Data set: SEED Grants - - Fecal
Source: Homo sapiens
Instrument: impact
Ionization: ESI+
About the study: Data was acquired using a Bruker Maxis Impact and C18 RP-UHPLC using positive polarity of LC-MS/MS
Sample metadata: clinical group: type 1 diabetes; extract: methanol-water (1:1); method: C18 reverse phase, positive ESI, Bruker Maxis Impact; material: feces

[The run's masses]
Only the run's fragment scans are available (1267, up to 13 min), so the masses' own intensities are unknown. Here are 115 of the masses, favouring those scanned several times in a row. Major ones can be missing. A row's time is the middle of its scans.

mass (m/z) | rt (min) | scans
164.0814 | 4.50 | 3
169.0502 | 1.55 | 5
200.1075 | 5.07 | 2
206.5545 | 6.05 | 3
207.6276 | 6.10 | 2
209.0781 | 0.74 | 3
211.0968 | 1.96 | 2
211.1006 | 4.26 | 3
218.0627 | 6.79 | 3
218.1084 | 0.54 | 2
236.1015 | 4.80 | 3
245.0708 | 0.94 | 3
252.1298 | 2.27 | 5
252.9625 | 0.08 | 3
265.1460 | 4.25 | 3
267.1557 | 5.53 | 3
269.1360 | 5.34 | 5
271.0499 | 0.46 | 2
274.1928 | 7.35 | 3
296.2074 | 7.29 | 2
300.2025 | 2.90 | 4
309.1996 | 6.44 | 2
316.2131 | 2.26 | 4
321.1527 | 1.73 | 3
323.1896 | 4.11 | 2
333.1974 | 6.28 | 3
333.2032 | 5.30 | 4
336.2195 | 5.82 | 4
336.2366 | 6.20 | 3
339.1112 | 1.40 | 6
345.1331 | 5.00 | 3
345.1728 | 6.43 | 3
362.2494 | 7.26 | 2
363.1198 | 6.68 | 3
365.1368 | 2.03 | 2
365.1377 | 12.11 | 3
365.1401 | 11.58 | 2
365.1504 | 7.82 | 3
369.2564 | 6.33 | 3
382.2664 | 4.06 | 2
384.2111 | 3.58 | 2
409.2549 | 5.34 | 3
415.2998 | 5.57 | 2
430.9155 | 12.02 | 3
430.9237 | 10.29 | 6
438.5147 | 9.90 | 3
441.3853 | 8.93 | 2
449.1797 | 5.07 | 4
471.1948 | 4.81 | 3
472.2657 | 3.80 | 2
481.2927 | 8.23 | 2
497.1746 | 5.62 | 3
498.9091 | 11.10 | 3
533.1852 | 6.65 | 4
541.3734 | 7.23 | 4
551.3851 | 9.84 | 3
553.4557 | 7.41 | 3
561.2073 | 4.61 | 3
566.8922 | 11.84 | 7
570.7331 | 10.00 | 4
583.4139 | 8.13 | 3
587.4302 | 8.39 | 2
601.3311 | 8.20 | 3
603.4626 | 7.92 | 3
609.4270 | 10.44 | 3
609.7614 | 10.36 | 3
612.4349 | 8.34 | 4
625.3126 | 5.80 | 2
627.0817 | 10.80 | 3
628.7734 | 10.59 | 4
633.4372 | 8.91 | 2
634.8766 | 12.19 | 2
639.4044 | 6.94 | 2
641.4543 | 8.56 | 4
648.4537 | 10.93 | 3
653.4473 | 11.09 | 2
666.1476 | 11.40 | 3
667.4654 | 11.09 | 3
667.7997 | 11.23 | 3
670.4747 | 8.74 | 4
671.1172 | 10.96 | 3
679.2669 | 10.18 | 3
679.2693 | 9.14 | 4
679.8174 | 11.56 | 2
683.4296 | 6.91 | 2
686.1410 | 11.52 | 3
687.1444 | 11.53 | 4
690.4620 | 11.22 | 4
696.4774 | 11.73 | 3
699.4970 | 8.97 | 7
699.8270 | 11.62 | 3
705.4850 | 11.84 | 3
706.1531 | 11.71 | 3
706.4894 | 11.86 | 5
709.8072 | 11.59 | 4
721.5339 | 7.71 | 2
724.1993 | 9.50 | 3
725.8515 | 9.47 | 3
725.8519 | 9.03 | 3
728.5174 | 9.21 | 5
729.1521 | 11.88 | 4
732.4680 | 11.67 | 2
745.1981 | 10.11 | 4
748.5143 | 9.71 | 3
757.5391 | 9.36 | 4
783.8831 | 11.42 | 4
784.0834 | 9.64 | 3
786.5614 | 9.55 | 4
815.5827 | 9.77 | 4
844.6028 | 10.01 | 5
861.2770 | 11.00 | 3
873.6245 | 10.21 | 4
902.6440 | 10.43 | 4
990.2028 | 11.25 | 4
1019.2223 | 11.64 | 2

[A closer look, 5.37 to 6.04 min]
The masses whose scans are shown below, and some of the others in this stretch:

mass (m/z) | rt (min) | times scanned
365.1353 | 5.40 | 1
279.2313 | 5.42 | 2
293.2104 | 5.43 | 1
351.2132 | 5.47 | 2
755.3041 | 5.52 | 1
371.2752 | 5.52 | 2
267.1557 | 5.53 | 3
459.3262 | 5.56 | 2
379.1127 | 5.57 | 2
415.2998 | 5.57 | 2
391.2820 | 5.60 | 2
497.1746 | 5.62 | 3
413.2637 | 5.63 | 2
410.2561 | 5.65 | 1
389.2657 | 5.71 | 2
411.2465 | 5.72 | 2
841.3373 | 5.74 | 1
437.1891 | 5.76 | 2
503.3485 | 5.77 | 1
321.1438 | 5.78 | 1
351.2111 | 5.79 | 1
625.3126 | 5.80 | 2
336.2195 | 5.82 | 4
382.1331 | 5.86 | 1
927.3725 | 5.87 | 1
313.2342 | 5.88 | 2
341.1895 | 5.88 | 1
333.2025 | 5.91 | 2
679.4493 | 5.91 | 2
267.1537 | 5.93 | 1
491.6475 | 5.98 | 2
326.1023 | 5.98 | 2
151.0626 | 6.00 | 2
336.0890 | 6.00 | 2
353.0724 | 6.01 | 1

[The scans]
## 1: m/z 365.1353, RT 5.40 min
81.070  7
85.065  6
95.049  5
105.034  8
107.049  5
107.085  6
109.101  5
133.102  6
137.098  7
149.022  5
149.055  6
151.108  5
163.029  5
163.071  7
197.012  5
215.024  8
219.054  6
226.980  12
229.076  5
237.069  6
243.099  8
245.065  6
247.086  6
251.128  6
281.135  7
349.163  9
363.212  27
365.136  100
Ion formula C20H22NaO5+; adduct and structure open. This ion alone may not settle the call.

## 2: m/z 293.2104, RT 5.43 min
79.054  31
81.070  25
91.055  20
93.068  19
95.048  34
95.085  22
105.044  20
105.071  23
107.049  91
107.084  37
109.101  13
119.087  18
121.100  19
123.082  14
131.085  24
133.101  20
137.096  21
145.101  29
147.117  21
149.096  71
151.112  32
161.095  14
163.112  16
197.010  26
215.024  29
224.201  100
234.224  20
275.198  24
Ion formula C18H29O3+; adduct and structure open. This scan alone may not settle the call. Estimated probability 0.94.
Assigned peaks: 163.112 C11H15O+ (loss of C7H14O2); 161.095 C11H13O+ (loss of C7H16O2); 151.112 C10H15O+ (loss of C8H14O2); 149.096 C10H13O+ (loss of C8H16O2); 147.117 C11H15+ (loss of C7H14O3); 145.101 C11H13+ (loss of C7H16O3); 137.096 C9H13O+ (loss of C9H16O2); 133.101 C10H13+ (loss of C8H16O3); 131.085 C10H11+ (loss of C8H18O3); 123.082 C8H11O+ (loss of C10H18O2); 121.100 C9H13+ (loss of C9H16O3); 119.087 C9H11+ (loss of C9H18O3); 109.101 C8H13+ (loss of C10H16O3); 107.084 C8H11+ (loss of C10H18O3); 107.049 C7H7O+ (loss of C11H22O2); 105.071 C8H9+ (loss of C10H20O3); 95.085 C7H11+ (loss of C11H18O3); 95.048 C6H7O+ (loss of C12H22O2); 93.068 C7H9+; 91.055 C7H7+; 81.070 C6H9+; 79.054 C6H7+

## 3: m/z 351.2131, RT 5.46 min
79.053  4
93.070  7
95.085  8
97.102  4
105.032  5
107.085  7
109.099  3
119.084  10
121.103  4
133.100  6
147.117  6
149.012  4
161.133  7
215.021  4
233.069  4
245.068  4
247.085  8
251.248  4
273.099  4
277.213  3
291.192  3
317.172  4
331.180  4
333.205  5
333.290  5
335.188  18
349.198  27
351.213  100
Neutral losses: H2O to 333.205, C2H4O2 to 291.192, C2H2O3 to 277.213. Small ions: 121.103 C9H13+, 97.102 C7H13+. Formula candidates: C20H31O5+, score 0.45.

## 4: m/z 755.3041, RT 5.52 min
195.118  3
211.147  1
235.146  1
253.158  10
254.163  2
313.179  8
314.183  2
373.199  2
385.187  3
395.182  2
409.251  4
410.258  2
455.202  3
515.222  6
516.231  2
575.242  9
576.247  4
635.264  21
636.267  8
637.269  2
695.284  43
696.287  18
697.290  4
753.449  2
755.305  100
Tentative composition C34H52NaO17+. Estimated probability 0.67.
Assigned peaks: 755.305 C34H52NaO17+ precursor; 695.284 C32H48NaO15+ (loss of C2H4O2); 575.242 C28H40NaO11+ (loss of C6H12O6); 515.222 C26H36NaO9+; 455.202 C24H32NaO7+; 195.118 C15H15+

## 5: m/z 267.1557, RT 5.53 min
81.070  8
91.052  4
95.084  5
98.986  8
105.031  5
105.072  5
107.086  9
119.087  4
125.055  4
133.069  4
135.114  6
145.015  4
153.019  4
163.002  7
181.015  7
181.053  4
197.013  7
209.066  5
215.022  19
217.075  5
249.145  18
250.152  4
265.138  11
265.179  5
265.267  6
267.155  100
Neutral losses: H2O to 249.145, C5H8O4 to 135.114.

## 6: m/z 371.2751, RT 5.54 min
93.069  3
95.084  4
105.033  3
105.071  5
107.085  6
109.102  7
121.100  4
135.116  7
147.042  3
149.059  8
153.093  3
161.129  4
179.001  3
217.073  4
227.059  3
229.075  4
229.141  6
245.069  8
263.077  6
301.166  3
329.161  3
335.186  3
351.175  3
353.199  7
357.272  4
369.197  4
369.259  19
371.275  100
Small ions: 109.102 C8H13+.

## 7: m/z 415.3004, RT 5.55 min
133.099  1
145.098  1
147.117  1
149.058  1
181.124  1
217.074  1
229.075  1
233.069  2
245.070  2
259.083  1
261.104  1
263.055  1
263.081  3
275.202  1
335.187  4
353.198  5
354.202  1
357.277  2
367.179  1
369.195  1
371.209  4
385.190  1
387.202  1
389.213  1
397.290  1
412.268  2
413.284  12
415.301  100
Neutral losses: H2O to 397.290. Formula candidates: C25H39N2O3+, score 0.10.

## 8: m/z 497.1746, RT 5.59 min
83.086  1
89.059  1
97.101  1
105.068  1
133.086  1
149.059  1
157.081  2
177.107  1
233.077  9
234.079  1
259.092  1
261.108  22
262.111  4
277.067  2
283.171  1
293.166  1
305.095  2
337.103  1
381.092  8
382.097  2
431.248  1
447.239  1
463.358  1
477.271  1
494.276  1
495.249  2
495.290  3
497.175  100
Likely formula C25H30O9 ([M+Na]+, ion C25H30NaO9+). Estimated probability 0.86. Likely class: Benzene and substituted derivatives. This scan alone may not settle the call.
Assigned peaks: 497.175 C25H30NaO9+ precursor; 381.092 C19H18NaO7+ (loss of C6H12O2); 283.171 C19H23O2+; 277.067 C12H14NaO6+; 261.108 C13H18NaO4+; 233.077 C11H14NaO4+; 89.059 C4H9O2+

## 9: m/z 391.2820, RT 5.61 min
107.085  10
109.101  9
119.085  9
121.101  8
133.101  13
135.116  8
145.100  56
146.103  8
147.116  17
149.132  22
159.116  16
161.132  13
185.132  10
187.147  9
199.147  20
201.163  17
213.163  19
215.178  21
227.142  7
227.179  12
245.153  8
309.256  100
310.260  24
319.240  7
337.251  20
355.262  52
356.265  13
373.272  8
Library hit: 12-Ketolithocholic acid; C24H38O4; [M+H]+; CC(CCC(=O)O)C1CCC2C3CCC4CC(O)CCC4(C)C3CC(=O)C12C. Belongs to Lipids and lipid-like molecules / Steroids and steroid derivatives.
Assigned peaks: 373.272 C24H37O3+ (loss of H2O); 355.262 C24H35O2+ (loss of 2 H2O); 337.251 C24H33O+ (loss of 3 H2O); 319.240 C24H31+; 309.256 C23H33+; 245.153 C16H21O2+ (loss of C8H18O2); 227.179 C17H23+ (loss of C7H16O4); 215.178 C16H23+ (loss of C8H16O4); 213.163 C16H21+ (loss of C8H18O4); 201.163 C15H21+ (loss of C9H18O4); 199.147 C15H19+ (loss of C9H20O4); 187.147 C14H19+; 185.132 C14H17+; 161.132 C12H17+; 159.116 C12H15+; 149.132 C11H17+; 147.116 C11H15+; 145.100 C11H13+; 135.116 C10H15+; 133.101 C10H13+; 121.101 C9H13+; 119.085 C9H11+; 109.101 C8H13+; 107.085 C8H11+

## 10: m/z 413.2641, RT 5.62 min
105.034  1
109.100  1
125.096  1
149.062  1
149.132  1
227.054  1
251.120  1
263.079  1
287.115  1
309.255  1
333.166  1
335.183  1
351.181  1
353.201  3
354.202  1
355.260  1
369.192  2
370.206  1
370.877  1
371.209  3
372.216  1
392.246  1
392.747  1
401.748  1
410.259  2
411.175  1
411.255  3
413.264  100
Appears at about the same time as scan 9, and the two masses fit one molecule, C24H38O4, as [M+H]+ there and [M+Na]+ here. So this ion is probably C24H38NaO4+.

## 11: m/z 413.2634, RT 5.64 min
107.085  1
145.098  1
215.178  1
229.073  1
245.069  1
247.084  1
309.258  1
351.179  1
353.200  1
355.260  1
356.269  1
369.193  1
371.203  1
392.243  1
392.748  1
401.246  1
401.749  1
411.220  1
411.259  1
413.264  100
Appears at about the same time as scan 9, and together they fit one molecule, C24H38O4, as [M+H]+ there and [M+Na]+ here. So this ion is probably C24H38NaO4+.

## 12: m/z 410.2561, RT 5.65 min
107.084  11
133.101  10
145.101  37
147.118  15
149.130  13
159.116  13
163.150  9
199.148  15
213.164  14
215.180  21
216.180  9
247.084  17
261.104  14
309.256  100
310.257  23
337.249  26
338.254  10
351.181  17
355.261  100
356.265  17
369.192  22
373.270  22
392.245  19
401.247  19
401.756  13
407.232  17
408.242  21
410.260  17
Neutral losses: H2O to 392.245, C3H9N to 351.181. Small ions: 163.150 C12H19+.

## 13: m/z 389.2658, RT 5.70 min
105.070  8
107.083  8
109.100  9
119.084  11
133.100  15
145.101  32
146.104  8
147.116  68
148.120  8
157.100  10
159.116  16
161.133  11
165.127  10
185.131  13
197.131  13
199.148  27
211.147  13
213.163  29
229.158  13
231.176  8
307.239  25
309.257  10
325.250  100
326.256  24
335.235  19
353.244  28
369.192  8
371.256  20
Ion formula C24H37O4+; adduct and structure open. Estimated probability 0.98. Likely class: Steroids and steroid derivatives. This scan alone may not settle the call.
Assigned peaks: 371.256 C24H35O3+ (loss of H2O); 353.244 C24H33O2+ (loss of 2 H2O); 335.235 C24H31O+ (loss of 3 H2O); 325.250 C23H33O+ (loss of CH2O2 + H2O); 309.257 C23H33+ (loss of CH4O4); 307.239 C23H31+; 231.176 C16H23O+ (loss of C8H14O3); 229.158 C16H21O+ (loss of C8H16O3); 213.163 C16H21+ (loss of C8H16O4); 211.147 C16H19+ (loss of C8H18O4); 199.148 C15H19+ (loss of C9H18O4); 197.131 C15H17+ (loss of C9H20O4); 185.131 C14H17+; 165.127 C11H17O+; 161.133 C12H17+; 159.116 C12H15+; 157.100 C12H13+; 147.116 C11H15+; 145.101 C11H13+; 133.100 C10H13+; 119.084 C9H11+; 109.100 C8H13+; 105.070 C8H9+

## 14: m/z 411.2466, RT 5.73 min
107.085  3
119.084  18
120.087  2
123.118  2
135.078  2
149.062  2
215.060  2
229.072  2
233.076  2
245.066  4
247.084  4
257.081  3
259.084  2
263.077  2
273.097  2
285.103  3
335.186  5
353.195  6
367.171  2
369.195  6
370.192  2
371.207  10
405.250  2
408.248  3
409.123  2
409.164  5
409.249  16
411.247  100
Tentative composition C24H36NaO4+. This scan alone may not settle the call.

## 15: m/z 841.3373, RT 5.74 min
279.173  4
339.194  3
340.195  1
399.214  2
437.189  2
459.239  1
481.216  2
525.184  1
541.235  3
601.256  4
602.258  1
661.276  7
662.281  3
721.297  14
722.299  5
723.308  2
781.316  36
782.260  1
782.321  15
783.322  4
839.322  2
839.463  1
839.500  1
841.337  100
Neutral losses: C2H4O2 to 781.316, C6H12O6 to 661.276.

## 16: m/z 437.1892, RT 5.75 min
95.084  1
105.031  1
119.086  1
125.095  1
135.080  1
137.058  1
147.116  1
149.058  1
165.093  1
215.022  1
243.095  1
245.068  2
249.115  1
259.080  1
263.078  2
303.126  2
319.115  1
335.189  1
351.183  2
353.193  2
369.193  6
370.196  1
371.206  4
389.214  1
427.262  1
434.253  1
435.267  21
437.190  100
Tentative composition C24H30NaO6+. This scan alone may not settle the call.

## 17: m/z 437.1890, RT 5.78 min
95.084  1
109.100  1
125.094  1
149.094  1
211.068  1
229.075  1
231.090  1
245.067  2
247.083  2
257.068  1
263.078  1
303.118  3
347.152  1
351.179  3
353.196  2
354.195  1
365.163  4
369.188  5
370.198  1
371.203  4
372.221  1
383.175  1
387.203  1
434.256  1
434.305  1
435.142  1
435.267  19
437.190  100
Tentative composition C24H30NaO6+. This scan alone may not settle the call.

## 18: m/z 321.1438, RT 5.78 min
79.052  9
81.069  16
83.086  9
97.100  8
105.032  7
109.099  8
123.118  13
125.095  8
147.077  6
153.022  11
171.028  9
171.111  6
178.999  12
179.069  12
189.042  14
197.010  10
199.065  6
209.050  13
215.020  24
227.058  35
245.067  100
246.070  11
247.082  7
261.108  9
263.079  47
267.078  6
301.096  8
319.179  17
Small ions: 123.118 C9H15+, 97.100 C7H13+, 83.086 C6H11+. Formula candidates: C16H21N2O5+, score 0.15.

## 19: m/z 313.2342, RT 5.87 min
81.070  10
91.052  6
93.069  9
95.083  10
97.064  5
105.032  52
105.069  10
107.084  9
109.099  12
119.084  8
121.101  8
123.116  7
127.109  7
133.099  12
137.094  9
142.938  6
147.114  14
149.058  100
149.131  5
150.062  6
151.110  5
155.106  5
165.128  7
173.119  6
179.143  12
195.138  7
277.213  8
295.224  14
Ion formula C18H33O4+; adduct and structure open. This scan alone may not settle the call. Estimated probability 0.93.
Assigned peaks: 295.224 C18H31O3+ (loss of H2O); 195.138 C12H19O2+ (loss of C6H14O2); 179.143 C12H19O+ (loss of C6H14O3); 173.119 C9H17O3+ (loss of C9H16O); 165.128 C11H17O+ (loss of C7H16O3); 155.106 C9H15O2+ (loss of C9H18O2); 149.131 C11H17+ (loss of C7H16O4); 149.058 C9H9O2+; 123.116 C9H15+ (loss of C9H18O4); 121.101 C9H13+ (loss of C9H20O4); 105.069 C8H9+; 105.032 C7H5O+; 97.064 C6H9O+; 93.069 C7H9+; 81.070 C6H9+

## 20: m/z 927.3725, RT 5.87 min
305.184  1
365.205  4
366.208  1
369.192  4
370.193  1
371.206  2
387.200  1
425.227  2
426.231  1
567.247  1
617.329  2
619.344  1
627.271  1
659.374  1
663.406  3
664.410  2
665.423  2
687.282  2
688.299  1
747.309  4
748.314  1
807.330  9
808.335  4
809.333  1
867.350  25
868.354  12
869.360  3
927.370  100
Neutral losses: C2H4O2 to 867.350, C6H12O6 to 747.309.

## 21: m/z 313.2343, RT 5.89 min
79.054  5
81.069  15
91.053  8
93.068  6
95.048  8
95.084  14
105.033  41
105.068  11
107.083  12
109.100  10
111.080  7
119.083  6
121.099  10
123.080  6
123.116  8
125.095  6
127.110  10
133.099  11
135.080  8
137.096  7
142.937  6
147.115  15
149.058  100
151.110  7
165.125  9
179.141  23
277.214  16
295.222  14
Likely formula C18H32O4 ([M+H]+, ion C18H33O4+). Estimated probability 0.72.
Assigned peaks: 277.214 C18H29O2+ (loss of 2 H2O); 149.058 C9H9O2+; 137.096 C9H13O+ (loss of C9H20O3); 135.080 C9H11O+; 127.110 C8H15O+ (loss of C10H18O3); 125.095 C8H13O+ (loss of C10H20O3); 123.116 C9H15+ (loss of C9H18O4); 123.080 C8H11O+ (loss of C10H22O3); 111.080 C7H11O+; 109.100 C8H13+; 105.068 C8H9+; 105.033 C7H5O+; 95.048 C6H7O+; 91.053 C7H7+; 81.069 C6H9+; 79.054 C6H7+

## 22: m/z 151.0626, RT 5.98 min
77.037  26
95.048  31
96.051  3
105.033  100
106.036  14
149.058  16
Likely formula C6H6N4O ([M+H]+, ion C6H7N4O+). This scan alone may not settle the call. Estimated probability 0.82.

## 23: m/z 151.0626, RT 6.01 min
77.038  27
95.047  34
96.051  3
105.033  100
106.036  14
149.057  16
Likely formula C6H6N4O ([M+H]+, ion C6H7N4O+). This scan alone may not settle the call. Estimated probability 0.84.

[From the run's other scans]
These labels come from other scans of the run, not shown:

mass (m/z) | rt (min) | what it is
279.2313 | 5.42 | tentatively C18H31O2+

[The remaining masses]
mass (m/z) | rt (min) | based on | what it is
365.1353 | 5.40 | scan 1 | probably C20H22NaO5+
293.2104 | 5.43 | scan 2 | probably C18H29O3+
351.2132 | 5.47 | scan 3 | unknown
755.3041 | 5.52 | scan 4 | tentatively C34H52NaO17+
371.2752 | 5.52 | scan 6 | unknown
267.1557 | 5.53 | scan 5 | unknown
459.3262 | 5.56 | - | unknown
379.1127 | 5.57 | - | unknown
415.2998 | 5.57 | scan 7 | unknown
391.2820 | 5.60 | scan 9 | putatively 12-Ketolithocholic acid, C24H38O4 [M+H]+
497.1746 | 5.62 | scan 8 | probably C25H30O9 [M+Na]+
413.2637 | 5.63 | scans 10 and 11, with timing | probably [M+Na]+ of the molecule that gives 391.2820 (putatively 12-Ketolithocholic acid)
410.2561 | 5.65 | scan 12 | unknown
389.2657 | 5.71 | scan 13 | probably C24H37O4+
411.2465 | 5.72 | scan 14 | tentatively C24H36NaO4+
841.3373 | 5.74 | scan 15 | unknown
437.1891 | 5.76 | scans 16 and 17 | tentatively C24H30NaO6+
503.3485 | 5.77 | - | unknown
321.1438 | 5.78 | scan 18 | unknown
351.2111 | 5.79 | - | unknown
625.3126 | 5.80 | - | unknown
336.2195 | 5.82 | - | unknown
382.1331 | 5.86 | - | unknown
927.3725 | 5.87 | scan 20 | unknown
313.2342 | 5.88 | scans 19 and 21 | probably C18H32O4 [M+H]+
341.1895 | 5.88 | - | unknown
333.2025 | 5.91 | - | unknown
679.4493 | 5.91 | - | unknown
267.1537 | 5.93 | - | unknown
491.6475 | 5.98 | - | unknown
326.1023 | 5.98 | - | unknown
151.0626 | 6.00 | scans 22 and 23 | probably C6H6N4O [M+H]+
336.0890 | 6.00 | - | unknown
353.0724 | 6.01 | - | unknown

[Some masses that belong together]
- At 5.60 min, 2 masses probably come from one molecule, putatively 12-Ketolithocholic acid (C24H38O4): 391.2820 [M+H]+ and 413.2637 [M+Na]+.